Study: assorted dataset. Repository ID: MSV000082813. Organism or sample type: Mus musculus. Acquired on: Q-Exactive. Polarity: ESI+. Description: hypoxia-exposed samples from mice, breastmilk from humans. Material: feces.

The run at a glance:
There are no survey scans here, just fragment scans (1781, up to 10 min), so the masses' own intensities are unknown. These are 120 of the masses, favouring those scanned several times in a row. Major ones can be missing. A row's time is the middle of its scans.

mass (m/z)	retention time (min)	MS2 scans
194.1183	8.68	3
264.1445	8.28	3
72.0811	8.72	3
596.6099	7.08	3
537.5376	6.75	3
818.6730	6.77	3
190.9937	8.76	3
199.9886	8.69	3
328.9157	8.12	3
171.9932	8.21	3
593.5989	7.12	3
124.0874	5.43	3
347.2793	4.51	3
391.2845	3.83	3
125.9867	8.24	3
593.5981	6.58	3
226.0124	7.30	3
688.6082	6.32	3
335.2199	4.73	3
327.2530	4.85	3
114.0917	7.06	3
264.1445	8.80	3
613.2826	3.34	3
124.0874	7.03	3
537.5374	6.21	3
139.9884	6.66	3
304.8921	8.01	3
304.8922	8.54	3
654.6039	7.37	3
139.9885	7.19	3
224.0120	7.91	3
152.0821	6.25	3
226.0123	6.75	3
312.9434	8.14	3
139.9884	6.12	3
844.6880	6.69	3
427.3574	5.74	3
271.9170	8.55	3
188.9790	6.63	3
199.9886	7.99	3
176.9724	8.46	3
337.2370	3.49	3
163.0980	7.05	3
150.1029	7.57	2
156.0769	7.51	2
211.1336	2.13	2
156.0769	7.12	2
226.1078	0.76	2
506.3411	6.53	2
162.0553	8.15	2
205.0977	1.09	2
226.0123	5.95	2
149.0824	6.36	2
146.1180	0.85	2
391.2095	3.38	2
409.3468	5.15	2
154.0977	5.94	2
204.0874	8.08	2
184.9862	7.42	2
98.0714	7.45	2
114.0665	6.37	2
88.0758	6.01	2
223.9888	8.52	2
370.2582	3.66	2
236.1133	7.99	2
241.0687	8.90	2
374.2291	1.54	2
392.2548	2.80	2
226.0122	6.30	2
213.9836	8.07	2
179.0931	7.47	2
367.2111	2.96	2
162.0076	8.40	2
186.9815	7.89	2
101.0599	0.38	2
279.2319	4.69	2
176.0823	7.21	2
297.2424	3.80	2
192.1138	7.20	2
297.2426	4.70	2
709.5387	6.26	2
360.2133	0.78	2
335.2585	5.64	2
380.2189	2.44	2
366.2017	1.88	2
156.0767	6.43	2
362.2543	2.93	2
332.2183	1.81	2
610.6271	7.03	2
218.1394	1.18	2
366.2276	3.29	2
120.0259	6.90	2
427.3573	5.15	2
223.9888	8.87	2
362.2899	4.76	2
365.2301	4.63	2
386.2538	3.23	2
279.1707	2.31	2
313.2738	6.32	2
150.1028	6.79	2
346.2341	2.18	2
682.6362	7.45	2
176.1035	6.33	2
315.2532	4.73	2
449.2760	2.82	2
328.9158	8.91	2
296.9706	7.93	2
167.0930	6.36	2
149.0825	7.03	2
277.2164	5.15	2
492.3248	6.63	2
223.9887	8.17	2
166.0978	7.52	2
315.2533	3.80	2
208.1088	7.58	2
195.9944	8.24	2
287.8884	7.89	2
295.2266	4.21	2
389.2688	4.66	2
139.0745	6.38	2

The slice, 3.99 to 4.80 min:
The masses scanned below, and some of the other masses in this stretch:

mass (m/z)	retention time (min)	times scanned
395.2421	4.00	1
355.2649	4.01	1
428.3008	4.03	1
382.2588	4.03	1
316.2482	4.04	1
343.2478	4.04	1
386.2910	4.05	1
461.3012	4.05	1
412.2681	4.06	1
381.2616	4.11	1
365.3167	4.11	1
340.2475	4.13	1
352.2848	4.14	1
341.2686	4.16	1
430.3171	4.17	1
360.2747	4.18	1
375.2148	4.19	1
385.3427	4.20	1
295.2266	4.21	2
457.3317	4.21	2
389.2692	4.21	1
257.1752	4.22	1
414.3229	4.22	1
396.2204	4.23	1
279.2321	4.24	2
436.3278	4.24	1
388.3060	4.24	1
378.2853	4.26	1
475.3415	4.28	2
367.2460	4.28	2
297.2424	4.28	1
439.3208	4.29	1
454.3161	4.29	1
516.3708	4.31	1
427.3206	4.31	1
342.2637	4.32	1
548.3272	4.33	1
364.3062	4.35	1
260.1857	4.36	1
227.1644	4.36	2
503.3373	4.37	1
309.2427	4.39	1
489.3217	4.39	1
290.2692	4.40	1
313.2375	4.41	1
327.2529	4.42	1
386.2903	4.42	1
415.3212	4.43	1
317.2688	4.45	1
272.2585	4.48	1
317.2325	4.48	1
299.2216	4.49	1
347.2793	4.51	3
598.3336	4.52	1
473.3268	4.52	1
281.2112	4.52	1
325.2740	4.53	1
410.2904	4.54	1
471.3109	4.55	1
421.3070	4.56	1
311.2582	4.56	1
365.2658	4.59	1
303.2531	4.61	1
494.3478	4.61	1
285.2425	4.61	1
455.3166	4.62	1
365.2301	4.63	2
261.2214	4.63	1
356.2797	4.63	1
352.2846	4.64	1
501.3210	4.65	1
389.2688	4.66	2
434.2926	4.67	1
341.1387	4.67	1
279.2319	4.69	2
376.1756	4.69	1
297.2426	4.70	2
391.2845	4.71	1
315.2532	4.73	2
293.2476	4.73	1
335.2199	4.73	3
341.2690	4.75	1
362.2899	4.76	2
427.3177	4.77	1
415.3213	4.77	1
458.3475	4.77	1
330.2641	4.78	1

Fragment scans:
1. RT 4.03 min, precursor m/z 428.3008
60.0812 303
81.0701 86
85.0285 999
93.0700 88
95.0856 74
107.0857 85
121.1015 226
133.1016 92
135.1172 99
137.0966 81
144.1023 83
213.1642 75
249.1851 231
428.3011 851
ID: Fragments are those of a acylcarnitine. Mass fits CAR 16:2;O2, C23H41NO6, as [M+H]+. The places of the oxygens and of any double bond are not determined.
Peak formulas, by exact mass: 428.3011: C23H42NO6+ precursor; 249.1851: C16H25O2+; 213.1642: C16H21+; 144.1023: C7H14NO2+; 137.0966: C9H13O+; 135.1172: C10H15+; 133.1016: C10H13+; 107.0857: C8H11+; 95.0856: C7H11+; 93.0700: C7H9+; 85.0285: C4H5O2+; 81.0701: C6H9+; 60.0812: C3H10N+

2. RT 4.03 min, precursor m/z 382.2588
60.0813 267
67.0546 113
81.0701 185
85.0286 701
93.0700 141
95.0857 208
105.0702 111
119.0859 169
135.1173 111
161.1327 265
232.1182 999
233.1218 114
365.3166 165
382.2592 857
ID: Lipid: CAR 14:3;O (C21H35NO5, [M+H]+). The places of the oxygens and of any double bond are not determined.
Peak formulas, by exact mass: 382.2592: C21H36NO5+ precursor; 232.1182: C10H18NO5+; 161.1327: C12H17+; 135.1173: C10H15+; 119.0859: C9H11+; 105.0702: C8H9+; 95.0857: C7H11+; 93.0700: C7H9+; 85.0286: C4H5O2+; 81.0701: C6H9+; 67.0546: C5H7+; 60.0813: C3H10N+

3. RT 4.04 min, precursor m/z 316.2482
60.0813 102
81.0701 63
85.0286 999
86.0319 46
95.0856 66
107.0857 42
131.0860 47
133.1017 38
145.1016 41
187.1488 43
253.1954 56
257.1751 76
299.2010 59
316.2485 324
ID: acylcarnitine; CAR 10:0; C17H33NO4; [M+H]+.
Peak formulas, by exact mass: 316.2485: C17H34NO4+ precursor; 257.1751: C14H25O4+ (loss of C3H9N); 187.1488: C14H19+; 145.1016: C11H13+; 131.0860: C10H11+; 107.0857: C8H11+; 95.0856: C7H11+; 85.0286: C4H5O2+; 81.0701: C6H9+; 60.0813: C3H10N+

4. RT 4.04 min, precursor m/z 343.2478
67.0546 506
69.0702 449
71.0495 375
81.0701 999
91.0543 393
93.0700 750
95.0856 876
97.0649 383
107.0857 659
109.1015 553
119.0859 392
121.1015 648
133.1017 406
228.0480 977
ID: Composition C19H35O5+; not identified further.
Peak formulas, by exact mass: 133.1017: C10H13+; 119.0859: C9H11+; 109.1015: C8H13+; 107.0857: C8H11+; 97.0649: C6H9O+; 95.0856: C7H11+; 93.0700: C7H9+; 91.0543: C7H7+; 81.0701: C6H9+; 71.0495: C4H7O+; 69.0702: C5H9+; 67.0546: C5H7+

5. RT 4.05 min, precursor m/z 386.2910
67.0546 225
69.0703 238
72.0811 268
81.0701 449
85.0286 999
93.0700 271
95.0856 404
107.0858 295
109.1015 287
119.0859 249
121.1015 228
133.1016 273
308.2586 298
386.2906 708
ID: [M+H]+ of CAR 14:1;O, C21H39NO5 (rule-based lipid annotation).
Peak formulas, by exact mass: 386.2906: C21H40NO5+ precursor; 308.2586: C19H34NO2+ (loss of C2H6O3); 133.1016: C10H13+; 119.0859: C9H11+; 109.1015: C8H13+; 107.0858: C8H11+; 95.0856: C7H11+; 93.0700: C7H9+; 85.0286: C4H5O2+; 81.0701: C6H9+; 72.0811: C4H10N+; 69.0703: C5H9+; 67.0546: C5H7+

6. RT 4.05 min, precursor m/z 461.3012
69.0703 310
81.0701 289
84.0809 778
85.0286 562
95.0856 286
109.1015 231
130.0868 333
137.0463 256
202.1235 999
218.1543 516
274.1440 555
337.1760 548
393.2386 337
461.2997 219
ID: Composition C26H41N2O5+; not identified further.
Peak formulas, by exact mass: 461.2997: C26H41N2O5+ precursor; 393.2386: C21H33N2O5+ (loss of C5H8); 337.1760: C17H25N2O5+; 274.1440: C16H20NO3+; 218.1543: C14H20NO+; 202.1235: C13H16NO+; 130.0868: C6H12NO2+; 109.1015: C8H13+; 95.0856: C7H11+; 85.0286: C4H5O2+; 84.0809: C5H10N+; 81.0701: C6H9+; 69.0703: C5H9+

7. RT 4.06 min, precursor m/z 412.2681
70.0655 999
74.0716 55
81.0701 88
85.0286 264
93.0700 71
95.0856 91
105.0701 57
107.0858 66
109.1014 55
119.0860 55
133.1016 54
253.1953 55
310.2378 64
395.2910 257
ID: Ion formula probably C22H38NO6+. This scan alone may not settle the call.
Peak formulas, by exact mass: 310.2378: C18H32NO3+; 253.1953: C19H25+; 133.1016: C10H13+; 119.0860: C9H11+; 109.1014: C8H13+; 107.0858: C8H11+; 105.0701: C8H9+; 95.0856: C7H11+; 93.0700: C7H9+; 85.0286: C4H5O2+; 81.0701: C6H9+; 70.0655: C4H8N+

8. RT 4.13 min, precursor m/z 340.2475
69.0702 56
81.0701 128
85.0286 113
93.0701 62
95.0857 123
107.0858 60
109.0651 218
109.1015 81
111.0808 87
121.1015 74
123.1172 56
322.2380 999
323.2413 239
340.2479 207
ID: Likely formula C19H33NO4 ([M+H]+, ion C19H34NO4+).
Peak formulas, by exact mass: 340.2479: C19H34NO4+ precursor; 322.2380: C19H32NO3+ (loss of H2O); 123.1172: C9H15+; 111.0808: C7H11O+; 109.1015: C8H13+; 109.0651: C7H9O+; 107.0858: C8H11+; 95.0857: C7H11+; 93.0701: C7H9+; 85.0286: C4H5O2+; 81.0701: C6H9+; 69.0702: C5H9+

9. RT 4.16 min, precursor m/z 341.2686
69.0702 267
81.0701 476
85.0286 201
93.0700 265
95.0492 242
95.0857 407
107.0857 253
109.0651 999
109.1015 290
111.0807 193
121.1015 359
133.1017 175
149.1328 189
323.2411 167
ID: Level 3: related to FA 20:3;O2, with +H2 (+2.0157 Da). That gives C20H36O4 ([M+H]+). The scaffold is a hypothesis.
Peak formulas, by exact mass: 149.1328: C11H17+; 133.1017: C10H13+; 111.0807: C7H11O+; 109.1015: C8H13+; 109.0651: C7H9O+; 107.0857: C8H11+; 95.0857: C7H11+; 95.0492: C6H7O+; 93.0700: C7H9+; 85.0286: C4H5O2+; 81.0701: C6H9+; 69.0702: C5H9+

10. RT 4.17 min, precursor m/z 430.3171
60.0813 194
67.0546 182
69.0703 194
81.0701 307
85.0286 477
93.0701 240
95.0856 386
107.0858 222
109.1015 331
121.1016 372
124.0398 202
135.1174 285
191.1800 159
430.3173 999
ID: CAR 16:1;O2, C23H43NO6, [M+H]+; acylcarnitine by its class-specific fragments.
Peak formulas, by exact mass: 430.3173: C23H44NO6+ precursor; 191.1800: C14H23+; 135.1174: C10H15+; 124.0398: C6H6NO2+; 109.1015: C8H13+; 107.0858: C8H11+; 95.0856: C7H11+; 93.0701: C7H9+; 85.0286: C4H5O2+; 81.0701: C6H9+; 69.0703: C5H9+; 67.0546: C5H7+; 60.0813: C3H10N+

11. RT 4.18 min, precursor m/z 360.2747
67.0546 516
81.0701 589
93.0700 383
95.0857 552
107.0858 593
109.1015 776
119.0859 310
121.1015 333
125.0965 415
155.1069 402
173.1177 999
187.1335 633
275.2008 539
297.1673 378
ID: Likely formula C19H34O5 ([M+NH4]+, ion C19H38NO5+).
Peak formulas, by exact mass: 275.2008: C18H27O2+; 187.1335: C10H19O3+; 173.1177: C9H17O3+; 155.1069: C9H15O2+; 125.0965: C8H13O+; 119.0859: C9H11+; 109.1015: C8H13+; 107.0858: C8H11+; 95.0857: C7H11+; 93.0700: C7H9+; 81.0701: C6H9+; 67.0546: C5H7+

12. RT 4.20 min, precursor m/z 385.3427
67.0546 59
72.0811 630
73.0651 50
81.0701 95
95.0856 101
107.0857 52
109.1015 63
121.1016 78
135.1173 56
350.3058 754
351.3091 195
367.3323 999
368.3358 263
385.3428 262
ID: Likely formula C22H44N2O3 ([M+H]+, ion C22H45N2O3+).
Peak formulas, by exact mass: 385.3428: C22H45N2O3+ precursor; 367.3323: C22H43N2O2+ (loss of H2O); 350.3058: C22H40NO2+ (loss of H2O + NH3); 135.1173: C10H15+; 109.1015: C8H13+; 107.0857: C8H11+; 95.0856: C7H11+; 81.0701: C6H9+; 73.0651: C4H9O+; 72.0811: C4H10N+; 67.0546: C5H7+

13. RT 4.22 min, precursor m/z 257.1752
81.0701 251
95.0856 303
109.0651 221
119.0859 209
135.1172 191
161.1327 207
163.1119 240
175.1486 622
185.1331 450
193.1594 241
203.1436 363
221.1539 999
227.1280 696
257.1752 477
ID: A weak lead: FA 14:2;O2, C14H24O4, [M+H]+.
Peak formulas, by exact mass: 257.1752: C14H25O4+ precursor; 227.1280: C12H19O4+ (loss of C2H6); 221.1539: C14H21O2+ (loss of 2 H2O); 203.1436: C14H19O+ (loss of 3 H2O); 193.1594: C13H21O+ (loss of CH2O2 + H2O); 185.1331: C14H17+; 175.1486: C13H19+; 163.1119: C11H15O+; 161.1327: C12H17+; 135.1172: C10H15+; 119.0859: C9H11+; 109.0651: C7H9O+; 95.0856: C7H11+; 81.0701: C6H9+

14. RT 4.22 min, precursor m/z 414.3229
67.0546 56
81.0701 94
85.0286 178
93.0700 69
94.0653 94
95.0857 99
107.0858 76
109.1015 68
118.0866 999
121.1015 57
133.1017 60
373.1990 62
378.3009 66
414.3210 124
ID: Likely formula C23H43NO5 ([M+H]+, ion C23H44NO5+).
Peak formulas, by exact mass: 414.3210: C23H44NO5+ precursor; 378.3009: C23H40NO3+ (loss of 2 H2O); 133.1017: C10H13+; 118.0866: C5H12NO2+; 109.1015: C8H13+; 107.0858: C8H11+; 95.0857: C7H11+; 94.0653: C6H8N+; 93.0700: C7H9+; 85.0286: C4H5O2+; 81.0701: C6H9+; 67.0546: C5H7+

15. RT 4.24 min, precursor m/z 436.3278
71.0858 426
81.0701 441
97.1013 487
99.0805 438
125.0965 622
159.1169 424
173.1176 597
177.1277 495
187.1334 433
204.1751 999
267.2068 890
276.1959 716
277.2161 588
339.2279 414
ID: Ion formula probably C22H46NO7+. This scan alone may not settle the call.
Peak formulas, by exact mass: 204.1751: C14H22N+; 187.1334: C10H19O3+; 177.1277: C12H17O+; 173.1176: C9H17O3+; 159.1169: C12H15+; 125.0965: C8H13O+; 99.0805: C6H11O+; 97.1013: C7H13+; 81.0701: C6H9+; 71.0858: C5H11+

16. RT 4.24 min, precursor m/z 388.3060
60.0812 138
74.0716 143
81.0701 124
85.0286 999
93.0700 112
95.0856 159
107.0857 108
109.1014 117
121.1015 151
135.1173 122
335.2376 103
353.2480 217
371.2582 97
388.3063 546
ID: Level 3: CAR 14:0;O | C21H41NO5 | [M+H]+.
Peak formulas, by exact mass: 388.3063: C21H42NO5+ precursor; 135.1173: C10H15+; 109.1014: C8H13+; 107.0857: C8H11+; 95.0856: C7H11+; 93.0700: C7H9+; 85.0286: C4H5O2+; 81.0701: C6H9+; 60.0812: C3H10N+

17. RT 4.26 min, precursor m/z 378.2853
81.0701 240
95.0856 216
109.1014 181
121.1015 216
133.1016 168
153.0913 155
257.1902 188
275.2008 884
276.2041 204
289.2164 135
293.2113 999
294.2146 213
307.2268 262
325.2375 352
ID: Likely formula C19H36O6 ([M+NH4]+, ion C19H40NO6+). Class: Fatty Acyls.
Peak formulas, by exact mass: 325.2375: C19H33O4+ (loss of 2 H2O + NH3); 307.2268: C19H31O3+; 293.2113: C18H29O3+; 289.2164: C19H29O2+; 275.2008: C18H27O2+; 153.0913: C9H13O2+; 133.1016: C10H13+; 109.1014: C8H13+; 95.0856: C7H11+; 81.0701: C6H9+

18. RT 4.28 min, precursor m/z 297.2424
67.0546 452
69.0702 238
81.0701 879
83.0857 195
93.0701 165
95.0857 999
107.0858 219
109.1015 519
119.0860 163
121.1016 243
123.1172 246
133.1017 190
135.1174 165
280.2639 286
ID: Composition C18H33O3+; not identified further.
Peak formulas, by exact mass: 135.1174: C10H15+; 133.1017: C10H13+; 123.1172: C9H15+; 119.0860: C9H11+; 109.1015: C8H13+; 107.0858: C8H11+; 95.0857: C7H11+; 93.0701: C7H9+; 83.0857: C6H11+; 81.0701: C6H9+; 69.0702: C5H9+; 67.0546: C5H7+

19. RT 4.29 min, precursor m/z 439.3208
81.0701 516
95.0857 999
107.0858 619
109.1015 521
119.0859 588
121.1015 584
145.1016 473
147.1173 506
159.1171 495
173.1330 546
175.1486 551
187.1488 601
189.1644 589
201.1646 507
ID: Composition C29H43O3+; not identified further.
Peak formulas, by exact mass: 201.1646: C15H21+; 189.1644: C14H21+; 187.1488: C14H19+; 175.1486: C13H19+; 173.1330: C13H17+; 159.1171: C12H15+; 147.1173: C11H15+; 145.1016: C11H13+; 119.0859: C9H11+; 109.1015: C8H13+; 107.0858: C8H11+; 95.0857: C7H11+; 81.0701: C6H9+

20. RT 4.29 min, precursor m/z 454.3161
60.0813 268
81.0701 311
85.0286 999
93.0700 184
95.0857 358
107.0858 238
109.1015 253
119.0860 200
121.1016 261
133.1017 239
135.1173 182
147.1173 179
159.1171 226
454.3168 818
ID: Level 3: CAR 18:3;O2 | C25H43NO6 | [M+H]+.
Peak formulas, by exact mass: 454.3168: C25H44NO6+ precursor; 159.1171: C12H15+; 147.1173: C11H15+; 135.1173: C10H15+; 133.1017: C10H13+; 119.0860: C9H11+; 109.1015: C8H13+; 107.0858: C8H11+; 95.0857: C7H11+; 93.0700: C7H9+; 85.0286: C4H5O2+; 81.0701: C6H9+; 60.0813: C3H10N+

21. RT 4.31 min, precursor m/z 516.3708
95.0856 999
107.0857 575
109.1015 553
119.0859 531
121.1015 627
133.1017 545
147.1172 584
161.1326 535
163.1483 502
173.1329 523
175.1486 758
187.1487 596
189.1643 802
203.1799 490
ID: Ion formula probably C31H50NO5+. This ion alone may not settle the call.
Peak formulas, by exact mass: 203.1799: C15H23+; 189.1643: C14H21+; 187.1487: C14H19+; 175.1486: C13H19+; 173.1329: C13H17+; 163.1483: C12H19+; 161.1326: C12H17+; 147.1172: C11H15+; 133.1017: C10H13+; 119.0859: C9H11+; 109.1015: C8H13+; 107.0857: C8H11+; 95.0856: C7H11+

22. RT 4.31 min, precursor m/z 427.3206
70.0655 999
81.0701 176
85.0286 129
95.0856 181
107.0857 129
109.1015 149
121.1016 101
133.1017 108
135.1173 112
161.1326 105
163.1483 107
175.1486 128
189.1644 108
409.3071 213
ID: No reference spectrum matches. No formula scored well. By mass alone: 163.1483 C12H19+, 161.1326 C12H17+, 135.1173 C10H15+, 133.1017 C10H13+, 109.1015 C8H13+, 107.0857 C8H11+, 95.0856 C7H11+, 85.0286 C4H5O2+, 81.0701 C6H9+, 70.0655 C4H8N+.

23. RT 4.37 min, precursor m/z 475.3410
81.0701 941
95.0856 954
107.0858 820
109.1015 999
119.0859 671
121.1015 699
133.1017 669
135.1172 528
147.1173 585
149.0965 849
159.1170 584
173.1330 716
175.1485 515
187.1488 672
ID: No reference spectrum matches. No formula scored well. By mass alone: 173.1330 C13H17+, 159.1170 C12H15+, 149.0965 C10H13O+, 147.1173 C11H15+, 135.1172 C10H15+, 133.1017 C10H13+, 119.0859 C9H11+, 109.1015 C8H13+, 107.0858 C8H11+, 95.0856 C7H11+, 81.0701 C6H9+.

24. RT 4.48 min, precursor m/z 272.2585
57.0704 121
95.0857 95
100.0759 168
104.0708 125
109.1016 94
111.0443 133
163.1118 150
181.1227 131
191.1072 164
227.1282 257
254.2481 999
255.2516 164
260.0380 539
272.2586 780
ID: Composition C16H34NO2+; not identified further.

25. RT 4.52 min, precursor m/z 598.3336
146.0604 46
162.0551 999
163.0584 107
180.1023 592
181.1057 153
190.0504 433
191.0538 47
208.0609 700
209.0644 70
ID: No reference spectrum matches. Candidate ion formulas, none certain: C29H48N3O10+, score 0.26.

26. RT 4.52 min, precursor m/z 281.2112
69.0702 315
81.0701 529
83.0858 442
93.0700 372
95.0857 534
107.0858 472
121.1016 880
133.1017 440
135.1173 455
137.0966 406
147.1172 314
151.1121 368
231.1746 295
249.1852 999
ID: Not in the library, but it fragments like FA 18:3;O offset by -14.0157 = -CH2. Formula C17H28O3, [M+H]+. Treat the relationship as a lead only.
Peak formulas, by exact mass: 151.1121: C10H15O+; 147.1172: C11H15+; 137.0966: C9H13O+; 135.1173: C10H15+; 133.1017: C10H13+; 107.0858: C8H11+; 95.0857: C7H11+; 93.0700: C7H9+; 83.0858: C6H11+; 81.0701: C6H9+; 69.0702: C5H9+

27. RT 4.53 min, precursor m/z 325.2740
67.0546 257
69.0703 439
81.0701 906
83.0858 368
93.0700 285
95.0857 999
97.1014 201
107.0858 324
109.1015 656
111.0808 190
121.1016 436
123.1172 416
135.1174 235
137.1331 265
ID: Composition C20H37O3+; not identified further.
Peak formulas, by exact mass: 137.1331: C10H17+; 135.1174: C10H15+; 123.1172: C9H15+; 111.0808: C7H11O+; 109.1015: C8H13+; 107.0858: C8H11+; 97.1014: C7H13+; 95.0857: C7H11+; 93.0700: C7H9+; 83.0858: C6H11+; 81.0701: C6H9+; 69.0703: C5H9+; 67.0546: C5H7+

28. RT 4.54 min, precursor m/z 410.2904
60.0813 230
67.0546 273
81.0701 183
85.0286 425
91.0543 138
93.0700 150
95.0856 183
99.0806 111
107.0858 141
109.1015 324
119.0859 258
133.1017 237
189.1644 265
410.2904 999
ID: acylcarnitine; CAR 16:3;O; C23H39NO5; [M+H]+.
Peak formulas, by exact mass: 410.2904: C23H40NO5+ precursor; 189.1644: C14H21+; 133.1017: C10H13+; 119.0859: C9H11+; 109.1015: C8H13+; 107.0858: C8H11+; 99.0806: C6H11O+; 95.0856: C7H11+; 93.0700: C7H9+; 91.0543: C7H7+; 85.0286: C4H5O2+; 81.0701: C6H9+; 67.0546: C5H7+; 60.0813: C3H10N+

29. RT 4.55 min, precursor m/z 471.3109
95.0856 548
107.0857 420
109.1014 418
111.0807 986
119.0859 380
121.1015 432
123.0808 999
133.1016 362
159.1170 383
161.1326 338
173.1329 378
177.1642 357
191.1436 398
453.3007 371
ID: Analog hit: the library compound | CC1(C(=O)O)CCC2(C)CCC3(C)C(=C2C1)CC(=O)C1C2(C)CCC(=O)C(C)(C)C2CCC13C | [M+H]+ | delta +1.9793 | +O -CH2. Likely C29H42O5, observed as [M+H]+. The formula is firmer than the structure.
Peak formulas, by exact mass: 453.3007: C29H41O4+ (loss of H2O); 191.1436: C13H19O+; 177.1642: C13H21+; 173.1329: C13H17+; 161.1326: C12H17+; 159.1170: C12H15+; 133.1016: C10H13+; 123.0808: C8H11O+; 119.0859: C9H11+; 111.0807: C7H11O+; 109.1014: C8H13+; 107.0857: C8H11+; 95.0856: C7H11+

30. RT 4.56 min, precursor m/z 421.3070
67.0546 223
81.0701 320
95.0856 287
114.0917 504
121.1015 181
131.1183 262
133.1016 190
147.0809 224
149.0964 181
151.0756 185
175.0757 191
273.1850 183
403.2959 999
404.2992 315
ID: Ion formula probably C24H41N2O4+.
Peak formulas, by exact mass: 403.2959: C24H39N2O3+ (loss of H2O); 273.1850: C18H25O2+; 175.0757: C11H11O2+; 151.0756: C9H11O2+; 149.0964: C10H13O+; 147.0809: C10H11O+; 133.1016: C10H13+; 131.1183: C6H15N2O+; 114.0917: C6H12NO+; 95.0856: C7H11+; 81.0701: C6H9+; 67.0546: C5H7+

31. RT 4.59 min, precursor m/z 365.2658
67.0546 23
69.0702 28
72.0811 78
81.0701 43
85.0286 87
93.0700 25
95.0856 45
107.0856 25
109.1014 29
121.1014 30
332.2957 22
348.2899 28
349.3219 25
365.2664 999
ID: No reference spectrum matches. No formula scored well. By mass alone: 109.1014 C8H13+, 107.0856 C8H11+, 95.0856 C7H11+, 93.0700 C7H9+, 85.0286 C4H5O2+, 81.0701 C6H9+, 72.0811 C4H10N+, 69.0702 C5H9+, 67.0546 C5H7+.

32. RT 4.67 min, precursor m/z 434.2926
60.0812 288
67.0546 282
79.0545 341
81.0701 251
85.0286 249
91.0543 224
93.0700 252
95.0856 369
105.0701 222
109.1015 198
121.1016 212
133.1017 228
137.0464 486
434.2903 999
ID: Composition C25H40NO5+; not identified further.
Peak formulas, by exact mass: 434.2903: C25H40NO5+ precursor; 133.1017: C10H13+; 109.1015: C8H13+; 105.0701: C8H9+; 95.0856: C7H11+; 93.0700: C7H9+; 91.0543: C7H7+; 85.0286: C4H5O2+; 81.0701: C6H9+; 79.0545: C6H7+; 67.0546: C5H7+; 60.0812: C3H10N+

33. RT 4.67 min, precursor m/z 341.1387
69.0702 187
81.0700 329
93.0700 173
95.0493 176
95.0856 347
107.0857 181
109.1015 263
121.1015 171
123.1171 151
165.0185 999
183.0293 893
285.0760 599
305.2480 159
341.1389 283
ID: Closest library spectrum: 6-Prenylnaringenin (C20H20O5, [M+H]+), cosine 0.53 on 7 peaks; too weak to name it. Candidate ion formulas, none certain: C20H21O5+, score 0.89. Under C20H21O5+: assigned product ions: 285.0760 C16H13O5+, 183.0293 C8H7O5+, 165.0185 C8H5O4+, 123.1171 C9H15+, 109.1015 C8H13+, 107.0857 C8H11+, 95.0856 C7H11+, 95.0493 C6H7O+, 93.0700 C7H9+, 81.0700 C6H9+, 69.0702 C5H9+. Precursor loses C4H8 to 285.0760.

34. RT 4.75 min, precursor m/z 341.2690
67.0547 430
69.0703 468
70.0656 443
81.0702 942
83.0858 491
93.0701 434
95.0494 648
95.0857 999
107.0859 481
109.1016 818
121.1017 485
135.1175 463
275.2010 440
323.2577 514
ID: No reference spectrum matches. No formula scored well. By mass alone: 135.1175 C10H15+, 109.1016 C8H13+, 107.0859 C8H11+, 95.0857 C7H11+, 95.0494 C6H7O+, 93.0701 C7H9+, 83.0858 C6H11+, 81.0702 C6H9+, 70.0656 C4H8N+, 69.0703 C5H9+, 67.0547 C5H7+.

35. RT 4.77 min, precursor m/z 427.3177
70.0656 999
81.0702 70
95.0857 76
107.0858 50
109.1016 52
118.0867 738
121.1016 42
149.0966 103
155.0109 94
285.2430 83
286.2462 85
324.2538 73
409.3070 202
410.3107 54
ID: Ion C23H43N2O5+; neutral C23H42N2O5, RDBE 4; structure open.
Peak formulas, by exact mass: 409.3070: C23H41N2O4+ (loss of H2O); 324.2538: C19H34NO3+; 285.2430: C17H33O3+; 149.0966: C10H13O+; 118.0867: C5H12NO2+; 109.1016: C8H13+; 107.0858: C8H11+; 95.0857: C7H11+; 81.0702: C6H9+; 70.0656: C4H8N+

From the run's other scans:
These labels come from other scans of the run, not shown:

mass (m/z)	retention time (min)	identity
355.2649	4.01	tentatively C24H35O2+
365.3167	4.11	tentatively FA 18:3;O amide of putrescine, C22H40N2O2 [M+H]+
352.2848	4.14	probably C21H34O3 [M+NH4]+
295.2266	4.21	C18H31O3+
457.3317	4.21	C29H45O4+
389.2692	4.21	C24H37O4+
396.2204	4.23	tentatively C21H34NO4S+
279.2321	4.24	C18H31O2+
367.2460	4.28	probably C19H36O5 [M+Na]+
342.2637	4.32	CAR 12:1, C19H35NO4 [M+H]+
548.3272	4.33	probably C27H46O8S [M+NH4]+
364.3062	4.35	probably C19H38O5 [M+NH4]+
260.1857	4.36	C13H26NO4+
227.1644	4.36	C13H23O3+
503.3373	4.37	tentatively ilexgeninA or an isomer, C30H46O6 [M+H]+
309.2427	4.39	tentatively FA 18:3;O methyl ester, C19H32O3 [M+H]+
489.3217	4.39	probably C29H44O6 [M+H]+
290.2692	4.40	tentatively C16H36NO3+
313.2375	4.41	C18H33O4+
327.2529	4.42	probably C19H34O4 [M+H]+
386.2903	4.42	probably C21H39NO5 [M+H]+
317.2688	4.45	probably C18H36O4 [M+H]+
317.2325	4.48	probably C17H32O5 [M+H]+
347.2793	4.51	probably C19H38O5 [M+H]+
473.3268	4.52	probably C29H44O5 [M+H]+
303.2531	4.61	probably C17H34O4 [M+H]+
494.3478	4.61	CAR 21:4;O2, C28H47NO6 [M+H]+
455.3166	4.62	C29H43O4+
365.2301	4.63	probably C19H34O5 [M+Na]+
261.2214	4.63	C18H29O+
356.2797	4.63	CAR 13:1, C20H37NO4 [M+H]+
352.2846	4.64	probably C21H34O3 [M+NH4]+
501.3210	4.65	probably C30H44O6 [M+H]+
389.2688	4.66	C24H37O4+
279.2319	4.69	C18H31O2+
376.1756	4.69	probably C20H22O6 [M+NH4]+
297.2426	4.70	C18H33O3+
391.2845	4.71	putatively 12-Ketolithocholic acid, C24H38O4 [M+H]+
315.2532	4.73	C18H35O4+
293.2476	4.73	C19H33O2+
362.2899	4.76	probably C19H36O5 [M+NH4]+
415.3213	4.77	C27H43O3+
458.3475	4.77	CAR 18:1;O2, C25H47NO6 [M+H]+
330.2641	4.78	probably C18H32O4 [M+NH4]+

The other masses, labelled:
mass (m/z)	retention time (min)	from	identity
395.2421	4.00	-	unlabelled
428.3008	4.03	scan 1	CAR 16:2;O2, C23H41NO6 [M+H]+
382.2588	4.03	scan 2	CAR 14:3;O, C21H35NO5 [M+H]+
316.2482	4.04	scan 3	CAR 10:0, C17H33NO4 [M+H]+
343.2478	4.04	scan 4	C19H35O5+
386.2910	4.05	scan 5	CAR 14:1;O, C21H39NO5 [M+H]+
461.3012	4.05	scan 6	C26H41N2O5+
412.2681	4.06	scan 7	tentatively C22H38NO6+
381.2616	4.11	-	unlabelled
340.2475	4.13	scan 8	probably C19H33NO4 [M+H]+
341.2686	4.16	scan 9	probably C20H36O4 [M+H]+
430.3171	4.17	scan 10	CAR 16:1;O2, C23H43NO6 [M+H]+
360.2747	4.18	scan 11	probably C19H34O5 [M+NH4]+
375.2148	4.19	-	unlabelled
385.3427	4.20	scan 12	probably C22H44N2O3 [M+H]+
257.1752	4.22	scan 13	tentatively FA 14:2;O2, C14H24O4 [M+H]+
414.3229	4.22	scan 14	probably C23H43NO5 [M+H]+
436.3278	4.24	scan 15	tentatively C22H46NO7+
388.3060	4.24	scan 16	CAR 14:0;O, C21H41NO5 [M+H]+
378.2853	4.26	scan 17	probably C19H36O6 [M+NH4]+
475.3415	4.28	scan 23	unlabelled
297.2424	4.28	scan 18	C18H33O3+
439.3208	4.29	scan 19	C29H43O3+
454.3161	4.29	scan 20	CAR 18:3;O2, C25H43NO6 [M+H]+
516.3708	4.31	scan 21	tentatively C31H50NO5+
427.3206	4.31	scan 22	unlabelled
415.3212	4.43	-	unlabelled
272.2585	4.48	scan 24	probably C16H34NO2+
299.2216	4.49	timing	probably [M+H-H2O]+ of the molecule that gives 317.2325 (C17H32O5)
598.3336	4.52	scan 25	unlabelled
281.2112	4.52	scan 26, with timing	probably [M+H-2H2O]+ of the molecule that gives 317.2325 (C17H32O5)
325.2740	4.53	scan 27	C20H37O3+
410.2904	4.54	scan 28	CAR 16:3;O, C23H39NO5 [M+H]+
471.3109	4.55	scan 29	probably C29H42O5 [M+H]+
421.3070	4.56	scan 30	tentatively C24H41N2O4+
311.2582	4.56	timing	probably [M+H-2H2O]+ of the molecule that gives 347.2793 (C19H38O5)
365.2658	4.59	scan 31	unlabelled
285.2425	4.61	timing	probably [M+H-H2O]+ of the molecule that gives 303.2531 (C17H34O4)
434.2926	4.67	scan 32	C25H40NO5+
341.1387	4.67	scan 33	unlabelled
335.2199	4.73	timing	probably [M+Na]+ of the molecule that gives 330.2641 (C18H32O4)
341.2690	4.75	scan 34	unlabelled
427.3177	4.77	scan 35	C23H43N2O5+

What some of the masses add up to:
- At 4.48 min, 3 masses probably come from one molecule, C17H32O5: 317.2325 [M+H]+, 299.2216 [M+H-H2O]+ and 281.2112 [M+H-2H2O]+.
- At 4.51 min, 2 masses probably come from one molecule, C19H38O5: 347.2793 [M+H]+ and 311.2582 [M+H-2H2O]+.
- At 4.61 min, 2 masses probably come from one molecule, C17H34O4: 303.2531 [M+H]+ and 285.2425 [M+H-H2O]+.
- At 4.78 min, 2 masses probably come from one molecule, C18H32O4: 330.2641 [M+NH4]+ and 335.2199 [M+Na]+.